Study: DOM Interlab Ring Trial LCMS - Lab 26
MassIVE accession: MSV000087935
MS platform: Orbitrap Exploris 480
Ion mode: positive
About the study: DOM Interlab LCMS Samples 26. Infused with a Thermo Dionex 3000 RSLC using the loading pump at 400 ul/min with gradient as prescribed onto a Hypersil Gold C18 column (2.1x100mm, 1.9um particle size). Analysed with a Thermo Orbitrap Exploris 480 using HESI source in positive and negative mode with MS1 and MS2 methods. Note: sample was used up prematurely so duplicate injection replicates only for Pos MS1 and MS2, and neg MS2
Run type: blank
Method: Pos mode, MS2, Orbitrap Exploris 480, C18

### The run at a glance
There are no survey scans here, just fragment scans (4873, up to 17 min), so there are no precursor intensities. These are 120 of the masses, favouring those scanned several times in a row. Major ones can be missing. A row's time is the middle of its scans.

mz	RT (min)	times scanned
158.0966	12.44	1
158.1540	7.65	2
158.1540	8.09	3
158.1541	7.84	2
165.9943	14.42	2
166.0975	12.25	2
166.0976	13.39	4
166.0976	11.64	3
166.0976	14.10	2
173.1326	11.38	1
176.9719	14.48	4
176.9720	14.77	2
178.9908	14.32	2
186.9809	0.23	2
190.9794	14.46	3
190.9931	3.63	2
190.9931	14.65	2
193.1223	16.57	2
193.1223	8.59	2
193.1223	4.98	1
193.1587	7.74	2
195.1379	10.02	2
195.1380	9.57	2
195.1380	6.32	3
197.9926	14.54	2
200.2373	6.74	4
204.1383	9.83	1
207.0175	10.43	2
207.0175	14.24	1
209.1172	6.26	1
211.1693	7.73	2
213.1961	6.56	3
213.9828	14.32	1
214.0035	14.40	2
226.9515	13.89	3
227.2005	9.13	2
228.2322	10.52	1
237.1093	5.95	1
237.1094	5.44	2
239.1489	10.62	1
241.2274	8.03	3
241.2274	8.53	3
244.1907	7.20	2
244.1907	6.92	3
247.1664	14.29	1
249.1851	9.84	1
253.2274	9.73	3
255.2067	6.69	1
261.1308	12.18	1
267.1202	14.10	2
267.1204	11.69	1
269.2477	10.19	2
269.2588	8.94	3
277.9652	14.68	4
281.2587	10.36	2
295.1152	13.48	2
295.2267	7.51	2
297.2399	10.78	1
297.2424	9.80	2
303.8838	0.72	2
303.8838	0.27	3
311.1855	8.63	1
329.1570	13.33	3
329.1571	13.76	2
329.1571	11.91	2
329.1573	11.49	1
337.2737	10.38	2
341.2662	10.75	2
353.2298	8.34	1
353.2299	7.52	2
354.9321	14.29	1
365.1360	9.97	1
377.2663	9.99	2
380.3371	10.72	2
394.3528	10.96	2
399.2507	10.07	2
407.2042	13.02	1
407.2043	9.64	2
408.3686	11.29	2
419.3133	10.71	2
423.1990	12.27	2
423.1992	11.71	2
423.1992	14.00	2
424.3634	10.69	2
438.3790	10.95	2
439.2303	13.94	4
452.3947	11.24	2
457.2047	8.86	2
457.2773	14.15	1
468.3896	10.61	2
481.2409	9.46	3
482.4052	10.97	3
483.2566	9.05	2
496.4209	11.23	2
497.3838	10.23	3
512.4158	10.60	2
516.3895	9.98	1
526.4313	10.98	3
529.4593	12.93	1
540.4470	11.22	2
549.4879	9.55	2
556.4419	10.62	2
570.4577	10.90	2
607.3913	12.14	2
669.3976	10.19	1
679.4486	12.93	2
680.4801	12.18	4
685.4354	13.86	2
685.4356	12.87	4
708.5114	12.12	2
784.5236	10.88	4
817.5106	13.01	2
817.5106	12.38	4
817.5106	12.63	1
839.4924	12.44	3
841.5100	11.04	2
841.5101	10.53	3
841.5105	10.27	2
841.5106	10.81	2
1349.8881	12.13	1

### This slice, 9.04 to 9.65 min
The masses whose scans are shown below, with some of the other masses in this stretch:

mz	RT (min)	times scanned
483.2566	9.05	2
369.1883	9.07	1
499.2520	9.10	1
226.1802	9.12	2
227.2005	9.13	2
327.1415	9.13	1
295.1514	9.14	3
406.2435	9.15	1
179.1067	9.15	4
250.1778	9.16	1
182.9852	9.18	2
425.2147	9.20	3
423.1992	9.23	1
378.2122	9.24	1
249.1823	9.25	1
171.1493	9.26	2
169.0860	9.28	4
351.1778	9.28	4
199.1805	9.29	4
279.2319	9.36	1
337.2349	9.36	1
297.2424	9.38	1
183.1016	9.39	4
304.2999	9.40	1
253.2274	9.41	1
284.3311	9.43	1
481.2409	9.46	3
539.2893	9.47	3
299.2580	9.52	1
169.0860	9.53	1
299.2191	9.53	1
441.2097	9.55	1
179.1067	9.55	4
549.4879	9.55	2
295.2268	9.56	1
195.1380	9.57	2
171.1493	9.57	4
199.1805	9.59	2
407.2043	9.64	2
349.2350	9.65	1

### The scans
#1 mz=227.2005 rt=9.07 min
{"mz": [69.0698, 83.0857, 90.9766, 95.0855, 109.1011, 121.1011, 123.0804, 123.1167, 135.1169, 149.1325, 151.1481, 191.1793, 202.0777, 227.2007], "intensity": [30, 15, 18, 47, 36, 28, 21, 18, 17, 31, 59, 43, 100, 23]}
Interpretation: C14H27O2+; most likely C14H26O2 as [M+H]+. No structure assigned.
Annotated peaks:
- m/z 227.2007 precursor
- m/z 191.1793 C14H23+ loss of 2 H2O
- m/z 151.1481 C11H19+ loss of C3H8O2
- m/z 149.1325 C11H17+
- m/z 123.1167 C9H15+ loss of C5H12O2
- m/z 123.0804 C8H11O+
- m/z 121.1011 C9H13+
- m/z 109.1011 C8H13+ loss of C6H14O2
- m/z 95.0855 C7H11+ loss of C7H16O2
- m/z 83.0857 C6H11+ loss of C8H16O2
- m/z 69.0698 C5H9+ loss of C9H18O2

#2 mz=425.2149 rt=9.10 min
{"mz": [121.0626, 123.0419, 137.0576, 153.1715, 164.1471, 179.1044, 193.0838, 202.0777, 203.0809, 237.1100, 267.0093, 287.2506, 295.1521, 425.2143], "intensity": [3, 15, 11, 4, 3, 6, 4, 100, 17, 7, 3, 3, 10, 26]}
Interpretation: Tentative composition C20H34NaO8+. This spectrum alone may not be enough to confirm it.
Annotated peaks:
- m/z 425.2143 precursor
- m/z 295.1521 C14H24NaO5+ loss of C6H10O3
- m/z 237.1100 C11H18NaO4+ loss of C9H16O4
- m/z 179.1044 C9H16NaO2+
- m/z 137.0576 C6H10NaO2+
- m/z 123.0419 C5H8NaO2+

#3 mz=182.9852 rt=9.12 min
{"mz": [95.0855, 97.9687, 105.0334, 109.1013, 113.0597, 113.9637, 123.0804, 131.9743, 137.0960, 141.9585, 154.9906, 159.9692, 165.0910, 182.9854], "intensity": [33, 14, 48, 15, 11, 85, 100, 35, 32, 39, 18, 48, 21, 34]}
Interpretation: Likely iron adduct ion: FeC5H7N2O2+. A better scan would help confirm this.

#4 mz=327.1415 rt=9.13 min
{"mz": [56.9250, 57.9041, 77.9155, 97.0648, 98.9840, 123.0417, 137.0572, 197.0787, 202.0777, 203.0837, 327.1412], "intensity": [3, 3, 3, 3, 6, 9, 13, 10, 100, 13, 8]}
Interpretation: Tentative composition C14H24NaO7+. Much of the strong signal is not assigned to this ion.

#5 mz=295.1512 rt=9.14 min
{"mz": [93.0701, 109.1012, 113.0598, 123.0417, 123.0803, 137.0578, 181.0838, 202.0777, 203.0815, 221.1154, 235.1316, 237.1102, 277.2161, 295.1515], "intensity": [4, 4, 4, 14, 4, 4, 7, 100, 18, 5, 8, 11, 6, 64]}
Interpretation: Likely magnesium adduct ion: MgC16H24O2Na+.

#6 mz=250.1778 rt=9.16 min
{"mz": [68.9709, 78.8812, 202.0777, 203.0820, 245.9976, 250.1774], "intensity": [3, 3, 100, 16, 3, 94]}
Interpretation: Ion formula C13H25NNaO2+; adduct and structure open. This ion alone may not settle the call. Much of the strong signal is not assigned to this ion.

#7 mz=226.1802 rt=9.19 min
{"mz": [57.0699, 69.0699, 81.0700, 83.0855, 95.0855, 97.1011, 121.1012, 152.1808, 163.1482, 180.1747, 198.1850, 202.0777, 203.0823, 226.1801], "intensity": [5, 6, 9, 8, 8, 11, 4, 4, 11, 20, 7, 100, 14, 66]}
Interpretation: Ion formula C13H24NO2+; adduct and structure open.

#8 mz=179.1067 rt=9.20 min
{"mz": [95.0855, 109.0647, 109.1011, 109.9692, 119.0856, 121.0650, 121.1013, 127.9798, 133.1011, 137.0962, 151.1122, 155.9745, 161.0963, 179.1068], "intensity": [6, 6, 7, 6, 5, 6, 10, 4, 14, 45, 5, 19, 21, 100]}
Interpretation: Ion formula C11H15O2+; adduct and structure open.
Annotated peaks:
- m/z 179.1068 precursor
- m/z 161.0963 C11H13O+ loss of H2O
- m/z 151.1122 C10H15O+ loss of CO
- m/z 137.0962 C9H13O+ loss of C2H2O
- m/z 133.1011 C10H13+ loss of CH2O2
- m/z 121.1013 C9H13+ loss of C2H2O2
- m/z 121.0650 C8H9O+ loss of C3H6O
- m/z 119.0856 C9H11+ loss of C2H4O2
- m/z 109.1011 C8H13+ loss of C3H2O2
- m/z 109.0647 C7H9O+ loss of C4H6O
- m/z 95.0855 C7H11+ loss of C4H4O2

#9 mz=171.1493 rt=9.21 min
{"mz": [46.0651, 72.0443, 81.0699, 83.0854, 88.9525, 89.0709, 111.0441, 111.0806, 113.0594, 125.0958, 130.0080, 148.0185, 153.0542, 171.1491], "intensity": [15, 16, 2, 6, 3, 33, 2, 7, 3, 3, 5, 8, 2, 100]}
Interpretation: C9H19N2O+; most likely C9H18N2O as [M+H]+. No structure assigned.
Structure candidates for C9H18N2O [M+H]+, most likely first:
- 3-Cyclohexyl-1,1-dimethylurea, CN(C)C(=O)NC1CCCCC1 0.44
- something else 0.56
Annotated peaks:
- m/z 171.1491 precursor
- m/z 125.0958 C8H13O+ loss of CH6N2
- m/z 111.0806 C7H11O+ loss of C2H8N2
- m/z 89.0709 C3H9N2O+ loss of C6H10
- m/z 83.0854 C6H11+ loss of C3H8N2O
- m/z 81.0699 C6H9+ loss of C3H10N2O
- m/z 72.0443 C3H6NO+ loss of C6H13N
- m/z 46.0651 C2H8N+ loss of C7H11NO

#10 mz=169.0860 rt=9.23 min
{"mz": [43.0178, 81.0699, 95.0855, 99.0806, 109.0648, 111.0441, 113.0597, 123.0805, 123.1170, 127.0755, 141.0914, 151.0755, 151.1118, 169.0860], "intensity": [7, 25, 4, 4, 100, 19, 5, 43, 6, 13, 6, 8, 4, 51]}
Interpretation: C9H13O3+; most likely C9H12O3 as [M+H]+. No structure assigned.
Structure candidates for C9H12O3 [M+H]+, most likely first:
- 3-methyl-2-(3-oxobutyl)-2H-furan-5-one, CC(=O)CCC1OC(=O)C=C1C 0.27
- 3,5-dimethyl-5-(2-oxopropyl)furan-2-one, CC(=O)CC1(C)C=C(C)C(=O)O1 0.14
- CC(=O)CCC1=C(C)COC1=O (in silico) 0.05
- something else 0.54
Annotated peaks:
- m/z 169.0860 precursor
- m/z 151.0755 C9H11O2+ loss of H2O
- m/z 141.0914 C8H13O2+ loss of CO
- m/z 127.0755 C7H11O2+ loss of C2H2O
- m/z 123.0805 C8H11O+ loss of CH2O2
- m/z 113.0597 C6H9O2+ loss of C3H4O
- m/z 111.0441 C6H7O2+ loss of C3H6O
- m/z 109.0648 C7H9O+ loss of C2H4O2
- m/z 81.0699 C6H9+ loss of C3H4O3
- m/z 43.0178 C2H3O+ loss of C7H10O2

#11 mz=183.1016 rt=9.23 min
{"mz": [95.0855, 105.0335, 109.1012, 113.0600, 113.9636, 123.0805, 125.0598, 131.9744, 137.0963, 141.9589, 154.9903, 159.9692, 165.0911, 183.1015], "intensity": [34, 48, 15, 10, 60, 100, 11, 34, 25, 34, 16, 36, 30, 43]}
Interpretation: C10H15O3+; most likely C10H14O3 as [M+H]+. No structure assigned. A better scan would help confirm this.
Annotated peaks:
- m/z 183.1015 precursor
- m/z 165.0911 C10H13O2+ loss of H2O
- m/z 137.0963 C9H13O+ loss of CH2O2
- m/z 125.0598 C7H9O2+ loss of C3H6O
- m/z 123.0805 C8H11O+ loss of C2H4O2
- m/z 113.0600 C6H9O2+ loss of C4H6O
- m/z 109.1012 C8H13+ loss of C2H2O3
- m/z 105.0335 C7H5O+
- m/z 95.0855 C7H11+ loss of C3H4O3

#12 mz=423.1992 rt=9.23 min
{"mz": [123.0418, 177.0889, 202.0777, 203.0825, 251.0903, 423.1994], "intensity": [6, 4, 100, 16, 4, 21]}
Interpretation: Tentative composition C20H32NaO8+. A better scan would help confirm this.
Annotated peaks:
- m/z 423.1994 precursor
- m/z 177.0889 C9H14NaO2+
- m/z 123.0418 C5H8NaO2+

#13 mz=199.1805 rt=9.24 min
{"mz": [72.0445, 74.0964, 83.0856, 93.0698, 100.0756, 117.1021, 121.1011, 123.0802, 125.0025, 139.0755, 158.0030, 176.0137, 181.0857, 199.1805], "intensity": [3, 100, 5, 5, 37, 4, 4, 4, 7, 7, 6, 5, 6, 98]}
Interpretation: C11H23N2O+; most likely C11H22N2O as [M+H]+. No structure assigned.
Structure candidates for C11H22N2O [M+H]+, most likely first:
- 3-cyclohexyl-1,1-diethylurea, CCN(CC)C(=O)NC1CCCCC1 0.25
- 3-(cyclopentylmethyl)-1,1-diethylurea, CCN(CC)C(=O)NCC1CCCC1 0.06
- something else 0.69
Annotated peaks:
- m/z 199.1805 precursor
- m/z 100.0756 C5H10NO+ loss of C6H13N
- m/z 93.0698 C7H9+
- m/z 83.0856 C6H11+ loss of C5H12N2O
- m/z 74.0964 C4H12N+ loss of C7H11NO

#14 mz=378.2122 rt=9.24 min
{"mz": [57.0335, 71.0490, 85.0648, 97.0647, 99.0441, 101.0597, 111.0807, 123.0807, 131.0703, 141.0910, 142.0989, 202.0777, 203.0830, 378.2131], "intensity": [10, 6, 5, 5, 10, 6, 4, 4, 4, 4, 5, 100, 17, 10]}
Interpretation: Tentative composition C17H32NO8+.
Structure candidates for C17H28O8 [M+NH4]+, most likely first:
- C(OCC(COCC1CO1)(COCC1CO1)COCC1CO1)C1CO1 0.19
- something else 0.81
Annotated peaks:
- m/z 378.2131 precursor
- m/z 141.0910 C8H13O2+
- m/z 131.0703 C6H11O3+
- m/z 123.0807 C8H11O+
- m/z 111.0807 C7H11O+
- m/z 101.0597 C5H9O2+
- m/z 99.0441 C5H7O2+
- m/z 97.0647 C6H9O+
- m/z 85.0648 C5H9O+
- m/z 71.0490 C4H7O+
- m/z 57.0335 C3H5O+

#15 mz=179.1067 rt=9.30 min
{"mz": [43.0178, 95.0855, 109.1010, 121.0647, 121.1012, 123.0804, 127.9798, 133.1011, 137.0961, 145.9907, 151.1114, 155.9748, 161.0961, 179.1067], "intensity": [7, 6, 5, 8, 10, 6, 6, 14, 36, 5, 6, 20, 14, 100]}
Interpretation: Ion formula C11H15O2+; adduct and structure open.
Annotated peaks:
- m/z 179.1067 precursor
- m/z 161.0961 C11H13O+ loss of H2O
- m/z 151.1114 C10H15O+ loss of CO
- m/z 137.0961 C9H13O+ loss of C2H2O
- m/z 133.1011 C10H13+ loss of CH2O2
- m/z 123.0804 C8H11O+ loss of C3H4O
- m/z 121.1012 C9H13+ loss of C2H2O2
- m/z 121.0647 C8H9O+ loss of C3H6O
- m/z 109.1010 C8H13+ loss of C3H2O2
- m/z 95.0855 C7H11+ loss of C4H4O2
- m/z 43.0178 C2H3O+ loss of C9H12O

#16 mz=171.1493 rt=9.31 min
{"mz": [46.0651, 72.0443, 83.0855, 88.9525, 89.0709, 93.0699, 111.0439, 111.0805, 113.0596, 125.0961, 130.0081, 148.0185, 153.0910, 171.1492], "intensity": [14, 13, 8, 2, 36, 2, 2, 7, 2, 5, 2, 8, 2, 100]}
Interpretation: C9H19N2O+; most likely C9H18N2O as [M+H]+. No structure assigned.
Structure candidates for C9H18N2O [M+H]+, most likely first:
- 3-Cyclohexyl-1,1-dimethylurea, CN(C)C(=O)NC1CCCCC1 0.44
- something else 0.56
Annotated peaks:
- m/z 171.1492 precursor
- m/z 125.0961 C8H13O+ loss of CH6N2
- m/z 111.0805 C7H11O+ loss of C2H8N2
- m/z 93.0699 C7H9+
- m/z 89.0709 C3H9N2O+ loss of C6H10
- m/z 83.0855 C6H11+ loss of C3H8N2O
- m/z 72.0443 C3H6NO+ loss of C6H13N
- m/z 46.0651 C2H8N+ loss of C7H11NO

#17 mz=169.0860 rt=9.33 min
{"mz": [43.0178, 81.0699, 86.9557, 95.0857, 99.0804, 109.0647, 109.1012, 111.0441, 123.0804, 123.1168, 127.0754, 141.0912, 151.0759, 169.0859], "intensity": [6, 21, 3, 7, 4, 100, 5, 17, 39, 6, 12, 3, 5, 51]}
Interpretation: C9H13O3+; most likely C9H12O3 as [M+H]+. No structure assigned.
Structure candidates for C9H12O3 [M+H]+, most likely first:
- 3-methyl-2-(3-oxobutyl)-2H-furan-5-one, CC(=O)CCC1OC(=O)C=C1C 0.27
- 3,5-dimethyl-5-(2-oxopropyl)furan-2-one, CC(=O)CC1(C)C=C(C)C(=O)O1 0.14
- CC(=O)CCC1=C(C)COC1=O (in silico) 0.05
- something else 0.54
Annotated peaks:
- m/z 169.0859 precursor
- m/z 151.0759 C9H11O2+ loss of H2O
- m/z 127.0754 C7H11O2+ loss of C2H2O
- m/z 123.0804 C8H11O+ loss of CH2O2
- m/z 111.0441 C6H7O2+ loss of C3H6O
- m/z 109.0647 C7H9O+ loss of C2H4O2
- m/z 95.0857 C7H11+ loss of C2H2O3
- m/z 81.0699 C6H9+ loss of C3H4O3
- m/z 43.0178 C2H3O+ loss of C7H10O2

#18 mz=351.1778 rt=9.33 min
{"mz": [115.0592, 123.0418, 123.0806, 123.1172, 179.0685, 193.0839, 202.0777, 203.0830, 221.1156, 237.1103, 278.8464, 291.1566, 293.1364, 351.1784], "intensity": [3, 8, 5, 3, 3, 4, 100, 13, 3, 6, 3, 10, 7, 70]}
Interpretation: Ion formula C17H28NaO6+; adduct and structure open. This ion alone may not settle the call.

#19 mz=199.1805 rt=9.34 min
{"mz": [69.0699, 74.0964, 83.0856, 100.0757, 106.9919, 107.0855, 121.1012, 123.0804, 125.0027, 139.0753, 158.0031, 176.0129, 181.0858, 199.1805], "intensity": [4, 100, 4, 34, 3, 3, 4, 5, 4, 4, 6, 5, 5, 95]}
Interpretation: C11H23N2O+; most likely C11H22N2O as [M+H]+. No structure assigned.
Structure candidates for C11H22N2O [M+H]+, most likely first:
- 3-cyclohexyl-1,1-diethylurea, CCN(CC)C(=O)NC1CCCCC1 0.25
- 3-(cyclopentylmethyl)-1,1-diethylurea, CCN(CC)C(=O)NCC1CCCC1 0.06
- something else 0.69
Annotated peaks:
- m/z 199.1805 precursor
- m/z 121.1012 C9H13+
- m/z 100.0757 C5H10NO+ loss of C6H13N
- m/z 83.0856 C6H11+ loss of C5H12N2O
- m/z 74.0964 C4H12N+ loss of C7H11NO

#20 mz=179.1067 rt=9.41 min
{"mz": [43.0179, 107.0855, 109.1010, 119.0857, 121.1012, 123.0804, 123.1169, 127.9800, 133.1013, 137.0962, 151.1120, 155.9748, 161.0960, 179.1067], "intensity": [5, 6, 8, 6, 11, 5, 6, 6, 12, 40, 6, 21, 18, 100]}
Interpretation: Ion formula C11H15O2+; adduct and structure open.
Annotated peaks:
- m/z 179.1067 precursor
- m/z 161.0960 C11H13O+ loss of H2O
- m/z 151.1120 C10H15O+ loss of CO
- m/z 137.0962 C9H13O+ loss of C2H2O
- m/z 133.1013 C10H13+ loss of CH2O2
- m/z 123.1169 C9H15+ loss of C2O2
- m/z 123.0804 C8H11O+ loss of C3H4O
- m/z 121.1012 C9H13+ loss of C2H2O2
- m/z 119.0857 C9H11+ loss of C2H4O2
- m/z 109.1010 C8H13+ loss of C3H2O2
- m/z 107.0855 C8H11+ loss of C3H4O2
- m/z 43.0179 C2H3O+ loss of C9H12O

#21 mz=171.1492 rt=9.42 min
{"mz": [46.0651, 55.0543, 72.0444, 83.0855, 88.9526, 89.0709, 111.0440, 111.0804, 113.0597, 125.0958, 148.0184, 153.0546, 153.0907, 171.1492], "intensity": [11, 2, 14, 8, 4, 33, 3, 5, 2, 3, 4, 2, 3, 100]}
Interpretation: C9H19N2O+; most likely C9H18N2O as [M+H]+. No structure assigned.
Structure candidates for C9H18N2O [M+H]+, most likely first:
- 3-Cyclohexyl-1,1-dimethylurea, CN(C)C(=O)NC1CCCCC1 0.44
- something else 0.56
Annotated peaks:
- m/z 171.1492 precursor
- m/z 125.0958 C8H13O+ loss of CH6N2
- m/z 111.0804 C7H11O+ loss of C2H8N2
- m/z 89.0709 C3H9N2O+ loss of C6H10
- m/z 83.0855 C6H11+ loss of C3H8N2O
- m/z 72.0444 C3H6NO+ loss of C6H13N
- m/z 55.0543 C4H7+ loss of C5H12N2O
- m/z 46.0651 C2H8N+ loss of C7H11NO

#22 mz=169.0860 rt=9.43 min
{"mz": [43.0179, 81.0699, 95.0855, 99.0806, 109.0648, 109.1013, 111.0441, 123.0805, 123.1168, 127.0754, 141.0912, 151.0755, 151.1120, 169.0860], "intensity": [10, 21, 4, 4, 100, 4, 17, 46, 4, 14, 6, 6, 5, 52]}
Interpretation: C9H13O3+; most likely C9H12O3 as [M+H]+. No structure assigned.
Structure candidates for C9H12O3 [M+H]+, most likely first:
- 3-methyl-2-(3-oxobutyl)-2H-furan-5-one, CC(=O)CCC1OC(=O)C=C1C 0.27
- 3,5-dimethyl-5-(2-oxopropyl)furan-2-one, CC(=O)CC1(C)C=C(C)C(=O)O1 0.14
- CC(=O)CCC1=C(C)COC1=O (in silico) 0.05
- something else 0.54
Annotated peaks:
- m/z 169.0860 precursor
- m/z 151.0755 C9H11O2+ loss of H2O
- m/z 141.0912 C8H13O2+ loss of CO
- m/z 127.0754 C7H11O2+ loss of C2H2O
- m/z 123.0805 C8H11O+ loss of CH2O2
- m/z 111.0441 C6H7O2+ loss of C3H6O
- m/z 109.0648 C7H9O+ loss of C2H4O2
- m/z 99.0806 C6H11O+ loss of C3H2O2
- m/z 81.0699 C6H9+ loss of C3H4O3
- m/z 43.0179 C2H3O+ loss of C7H10O2

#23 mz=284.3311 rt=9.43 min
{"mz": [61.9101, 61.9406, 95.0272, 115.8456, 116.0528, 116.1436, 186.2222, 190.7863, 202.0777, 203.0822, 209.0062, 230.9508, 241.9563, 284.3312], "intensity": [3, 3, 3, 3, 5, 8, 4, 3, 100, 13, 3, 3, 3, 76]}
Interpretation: Tentative composition C19H42N+. Much of the strong signal is not assigned to this ion.

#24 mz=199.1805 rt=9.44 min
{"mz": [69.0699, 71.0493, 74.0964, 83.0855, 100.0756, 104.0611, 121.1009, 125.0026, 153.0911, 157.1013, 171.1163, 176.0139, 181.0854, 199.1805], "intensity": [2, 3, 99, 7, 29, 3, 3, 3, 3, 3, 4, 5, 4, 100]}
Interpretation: C11H23N2O+; most likely C11H22N2O as [M+H]+. No structure assigned.
Structure candidates for C11H22N2O [M+H]+, most likely first:
- 3-cyclohexyl-1,1-diethylurea, CCN(CC)C(=O)NC1CCCCC1 0.25
- 3-(cyclopentylmethyl)-1,1-diethylurea, CCN(CC)C(=O)NCC1CCCC1 0.06
- something else 0.69
Annotated peaks:
- m/z 199.1805 precursor
- m/z 100.0756 C5H10NO+ loss of C6H13N
- m/z 83.0855 C6H11+ loss of C5H12N2O
- m/z 74.0964 C4H12N+ loss of C7H11NO

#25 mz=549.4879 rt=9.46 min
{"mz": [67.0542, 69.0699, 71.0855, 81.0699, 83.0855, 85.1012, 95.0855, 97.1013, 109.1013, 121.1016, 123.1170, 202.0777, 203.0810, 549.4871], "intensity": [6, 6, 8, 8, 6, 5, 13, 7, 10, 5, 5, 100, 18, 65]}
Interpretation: Tentative composition C35H65O4+. This spectrum alone may not be enough to confirm it.

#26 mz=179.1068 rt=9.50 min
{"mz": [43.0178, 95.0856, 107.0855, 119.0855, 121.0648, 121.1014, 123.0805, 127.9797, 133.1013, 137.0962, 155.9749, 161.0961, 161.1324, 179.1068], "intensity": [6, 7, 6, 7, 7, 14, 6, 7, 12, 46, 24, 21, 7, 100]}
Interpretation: Ion formula C11H15O2+; adduct and structure open.
Annotated peaks:
- m/z 179.1068 precursor
- m/z 161.0961 C11H13O+ loss of H2O
- m/z 137.0962 C9H13O+ loss of C2H2O
- m/z 133.1013 C10H13+ loss of CH2O2
- m/z 123.0805 C8H11O+ loss of C3H4O
- m/z 121.1014 C9H13+ loss of C2H2O2
- m/z 121.0648 C8H9O+ loss of C3H6O
- m/z 119.0855 C9H11+ loss of C2H4O2
- m/z 107.0855 C8H11+ loss of C3H4O2
- m/z 95.0856 C7H11+ loss of C4H4O2
- m/z 43.0178 C2H3O+ loss of C9H12O

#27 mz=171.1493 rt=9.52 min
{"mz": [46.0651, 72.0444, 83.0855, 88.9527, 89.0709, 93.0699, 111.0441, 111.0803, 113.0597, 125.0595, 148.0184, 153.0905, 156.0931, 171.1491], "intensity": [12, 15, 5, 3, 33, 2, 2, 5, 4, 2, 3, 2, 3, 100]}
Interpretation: C9H19N2O+; most likely C9H18N2O as [M+H]+. No structure assigned.
Structure candidates for C9H18N2O [M+H]+, most likely first:
- 3-Cyclohexyl-1,1-dimethylurea, CN(C)C(=O)NC1CCCCC1 0.44
- something else 0.56
Annotated peaks:
- m/z 171.1491 precursor
- m/z 111.0803 C7H11O+ loss of C2H8N2
- m/z 93.0699 C7H9+
- m/z 89.0709 C3H9N2O+ loss of C6H10
- m/z 83.0855 C6H11+ loss of C3H8N2O
- m/z 72.0444 C3H6NO+ loss of C6H13N
- m/z 46.0651 C2H8N+ loss of C7H11NO

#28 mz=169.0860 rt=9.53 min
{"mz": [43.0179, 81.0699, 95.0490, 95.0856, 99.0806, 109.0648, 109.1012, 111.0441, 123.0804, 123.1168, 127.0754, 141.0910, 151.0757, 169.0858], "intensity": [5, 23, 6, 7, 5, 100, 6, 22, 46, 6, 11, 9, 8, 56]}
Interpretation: C9H13O3+; most likely C9H12O3 as [M+H]+. No structure assigned.
Structure candidates for C9H12O3 [M+H]+, most likely first:
- 3-methyl-2-(3-oxobutyl)-2H-furan-5-one, CC(=O)CCC1OC(=O)C=C1C 0.27
- 3,5-dimethyl-5-(2-oxopropyl)furan-2-one, CC(=O)CC1(C)C=C(C)C(=O)O1 0.14
- CC(=O)CCC1=C(C)COC1=O (in silico) 0.05
- something else 0.54
Annotated peaks:
- m/z 169.0858 precursor
- m/z 151.0757 C9H11O2+ loss of H2O
- m/z 141.0910 C8H13O2+ loss of CO
- m/z 127.0754 C7H11O2+ loss of C2H2O
- m/z 123.0804 C8H11O+ loss of CH2O2
- m/z 111.0441 C6H7O2+ loss of C3H6O
- m/z 109.0648 C7H9O+ loss of C2H4O2
- m/z 99.0806 C6H11O+ loss of C3H2O2
- m/z 95.0856 C7H11+ loss of C2H2O3
- m/z 95.0490 C6H7O+ loss of C3H6O2
- m/z 81.0699 C6H9+ loss of C3H4O3
- m/z 43.0179 C2H3O+ loss of C7H10O2

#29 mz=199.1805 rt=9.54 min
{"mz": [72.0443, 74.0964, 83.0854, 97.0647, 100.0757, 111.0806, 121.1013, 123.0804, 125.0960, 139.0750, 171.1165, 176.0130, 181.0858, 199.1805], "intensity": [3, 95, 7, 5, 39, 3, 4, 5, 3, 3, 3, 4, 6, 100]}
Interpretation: C11H23N2O+; most likely C11H22N2O as [M+H]+. No structure assigned. Likely class: Organic carbonic acids and derivatives.
Structure candidates for C11H22N2O [M+H]+, most likely first:
- 3-cyclohexyl-1,1-diethylurea, CCN(CC)C(=O)NC1CCCCC1 0.25
- 3-(cyclopentylmethyl)-1,1-diethylurea, CCN(CC)C(=O)NCC1CCCC1 0.06
- something else 0.69
Annotated peaks:
- m/z 199.1805 precursor
- m/z 121.1013 C9H13+
- m/z 100.0757 C5H10NO+ loss of C6H13N
- m/z 97.0647 C6H9O+ loss of C5H14N2
- m/z 83.0854 C6H11+ loss of C5H12N2O
- m/z 74.0964 C4H12N+ loss of C7H11NO

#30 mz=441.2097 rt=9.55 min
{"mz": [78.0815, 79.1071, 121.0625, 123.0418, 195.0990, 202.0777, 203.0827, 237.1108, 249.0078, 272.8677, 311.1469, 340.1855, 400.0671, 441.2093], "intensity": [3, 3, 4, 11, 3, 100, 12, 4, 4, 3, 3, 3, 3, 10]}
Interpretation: Tentative composition C20H34NaO9+. This ion alone may not settle the call.
Annotated peaks:
- m/z 441.2093 precursor
- m/z 123.0418 C5H8NaO2+
- m/z 121.0625 C6H10NaO+

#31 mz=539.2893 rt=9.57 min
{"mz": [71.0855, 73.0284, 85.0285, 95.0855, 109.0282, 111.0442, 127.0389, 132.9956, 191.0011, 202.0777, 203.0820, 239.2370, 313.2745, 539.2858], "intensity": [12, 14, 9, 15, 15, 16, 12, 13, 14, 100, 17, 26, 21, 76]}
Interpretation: Ion C23H41F2N4O8+; neutral C23H40F2N4O8, RDBE 5; structure open.
Annotated peaks:
- m/z 539.2858 precursor
- m/z 313.2745 C19H37O3+
- m/z 239.2370 C16H31O+
- m/z 191.0011 C4HF2N4O3+
- m/z 127.0389 C6H7O3+
- m/z 111.0442 C6H7O2+
- m/z 109.0282 C6H5O2+
- m/z 95.0855 C7H11+
- m/z 85.0285 C4H5O2+
- m/z 73.0284 C3H5O2+
- m/z 71.0855 C5H11+

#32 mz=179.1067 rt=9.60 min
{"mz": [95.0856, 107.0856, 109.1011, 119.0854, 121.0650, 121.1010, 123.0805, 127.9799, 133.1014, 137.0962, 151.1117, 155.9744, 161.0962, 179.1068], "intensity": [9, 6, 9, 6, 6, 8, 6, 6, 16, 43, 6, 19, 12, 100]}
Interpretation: Ion formula C11H15O2+; adduct and structure open.
Annotated peaks:
- m/z 179.1068 precursor
- m/z 161.0962 C11H13O+ loss of H2O
- m/z 151.1117 C10H15O+ loss of CO
- m/z 137.0962 C9H13O+ loss of C2H2O
- m/z 133.1014 C10H13+ loss of CH2O2
- m/z 123.0805 C8H11O+ loss of C3H4O
- m/z 121.1010 C9H13+ loss of C2H2O2
- m/z 121.0650 C8H9O+ loss of C3H6O
- m/z 119.0854 C9H11+ loss of C2H4O2
- m/z 109.1011 C8H13+ loss of C3H2O2
- m/z 107.0856 C8H11+ loss of C3H4O2
- m/z 95.0856 C7H11+ loss of C4H4O2

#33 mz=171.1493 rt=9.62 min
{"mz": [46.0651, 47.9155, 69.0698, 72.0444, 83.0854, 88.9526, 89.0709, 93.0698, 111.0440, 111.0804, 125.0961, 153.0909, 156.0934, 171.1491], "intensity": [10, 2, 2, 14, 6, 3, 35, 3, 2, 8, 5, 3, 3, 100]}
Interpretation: C9H19N2O+; most likely C9H18N2O as [M+H]+. No structure assigned.
Structure candidates for C9H18N2O [M+H]+, most likely first:
- 3-Cyclohexyl-1,1-dimethylurea, CN(C)C(=O)NC1CCCCC1 0.43
- something else 0.57
Annotated peaks:
- m/z 171.1491 precursor
- m/z 125.0961 C8H13O+ loss of CH6N2
- m/z 111.0804 C7H11O+ loss of C2H8N2
- m/z 93.0698 C7H9+
- m/z 89.0709 C3H9N2O+ loss of C6H10
- m/z 83.0854 C6H11+ loss of C3H8N2O
- m/z 72.0444 C3H6NO+ loss of C6H13N
- m/z 69.0698 C5H9+ loss of C4H10N2O
- m/z 46.0651 C2H8N+ loss of C7H11NO

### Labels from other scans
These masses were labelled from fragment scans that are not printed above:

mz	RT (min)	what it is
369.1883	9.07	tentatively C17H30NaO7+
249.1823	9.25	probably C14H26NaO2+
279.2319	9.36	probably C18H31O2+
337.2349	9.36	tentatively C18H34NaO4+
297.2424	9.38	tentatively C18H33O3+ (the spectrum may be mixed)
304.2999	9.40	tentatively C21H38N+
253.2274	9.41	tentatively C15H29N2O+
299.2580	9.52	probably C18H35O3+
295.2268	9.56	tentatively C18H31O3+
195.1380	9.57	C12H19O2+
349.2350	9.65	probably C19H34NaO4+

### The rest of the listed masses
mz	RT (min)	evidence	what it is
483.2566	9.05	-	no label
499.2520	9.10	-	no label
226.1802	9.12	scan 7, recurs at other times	probably C13H24NO2+ (perhaps background, or a peak's tail)
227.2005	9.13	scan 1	probably C14H26O2 [M+H]+
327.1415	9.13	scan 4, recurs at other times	tentatively C14H24NaO7+ (the spectrum may be mixed) (perhaps background, or a peak's tail)
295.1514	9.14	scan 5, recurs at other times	probably a magnesium adduct ion (perhaps background, or a peak's tail)
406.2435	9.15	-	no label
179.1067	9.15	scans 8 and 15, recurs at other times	C11H15O2+ (perhaps background, or a peak's tail)
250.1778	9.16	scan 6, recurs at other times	probably C13H25NNaO2+ (the spectrum may be mixed) (perhaps background, or a peak's tail)
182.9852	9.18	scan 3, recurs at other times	probably an iron adduct ion (perhaps background, or a peak's tail)
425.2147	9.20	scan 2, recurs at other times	tentatively C20H34NaO8+ (perhaps background, or a peak's tail)
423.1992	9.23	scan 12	tentatively C20H32NaO8+
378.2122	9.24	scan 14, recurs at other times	tentatively C17H32NO8+ (perhaps background, or a peak's tail)
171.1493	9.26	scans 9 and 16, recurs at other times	probably C9H18N2O [M+H]+ (perhaps background, or a peak's tail)
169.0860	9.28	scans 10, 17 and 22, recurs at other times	probably C9H12O3 [M+H]+ (perhaps background, or a peak's tail)
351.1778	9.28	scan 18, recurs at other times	probably C17H28NaO6+ (perhaps background, or a peak's tail)
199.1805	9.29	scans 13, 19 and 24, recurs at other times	probably C11H22N2O [M+H]+ (perhaps background, or a peak's tail)
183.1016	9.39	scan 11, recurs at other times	probably C10H14O3 [M+H]+ (perhaps background, or a peak's tail)
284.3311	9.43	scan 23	tentatively C19H42N+ (the spectrum may be mixed)
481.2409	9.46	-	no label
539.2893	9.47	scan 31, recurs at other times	C23H41F2N4O8+ (perhaps background, or a peak's tail)
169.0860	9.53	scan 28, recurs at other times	probably C9H12O3 [M+H]+ (perhaps background, or a peak's tail)
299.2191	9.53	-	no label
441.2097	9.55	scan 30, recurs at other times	tentatively C20H34NaO9+ (perhaps background, or a peak's tail)
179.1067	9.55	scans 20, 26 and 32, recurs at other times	C11H15O2+ (perhaps background, or a peak's tail)
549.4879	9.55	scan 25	tentatively C35H65O4+
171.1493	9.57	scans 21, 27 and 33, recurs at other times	probably C9H18N2O [M+H]+ (perhaps background, or a peak's tail)
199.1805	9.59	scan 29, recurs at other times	probably C11H22N2O [M+H]+ (perhaps background, or a peak's tail)
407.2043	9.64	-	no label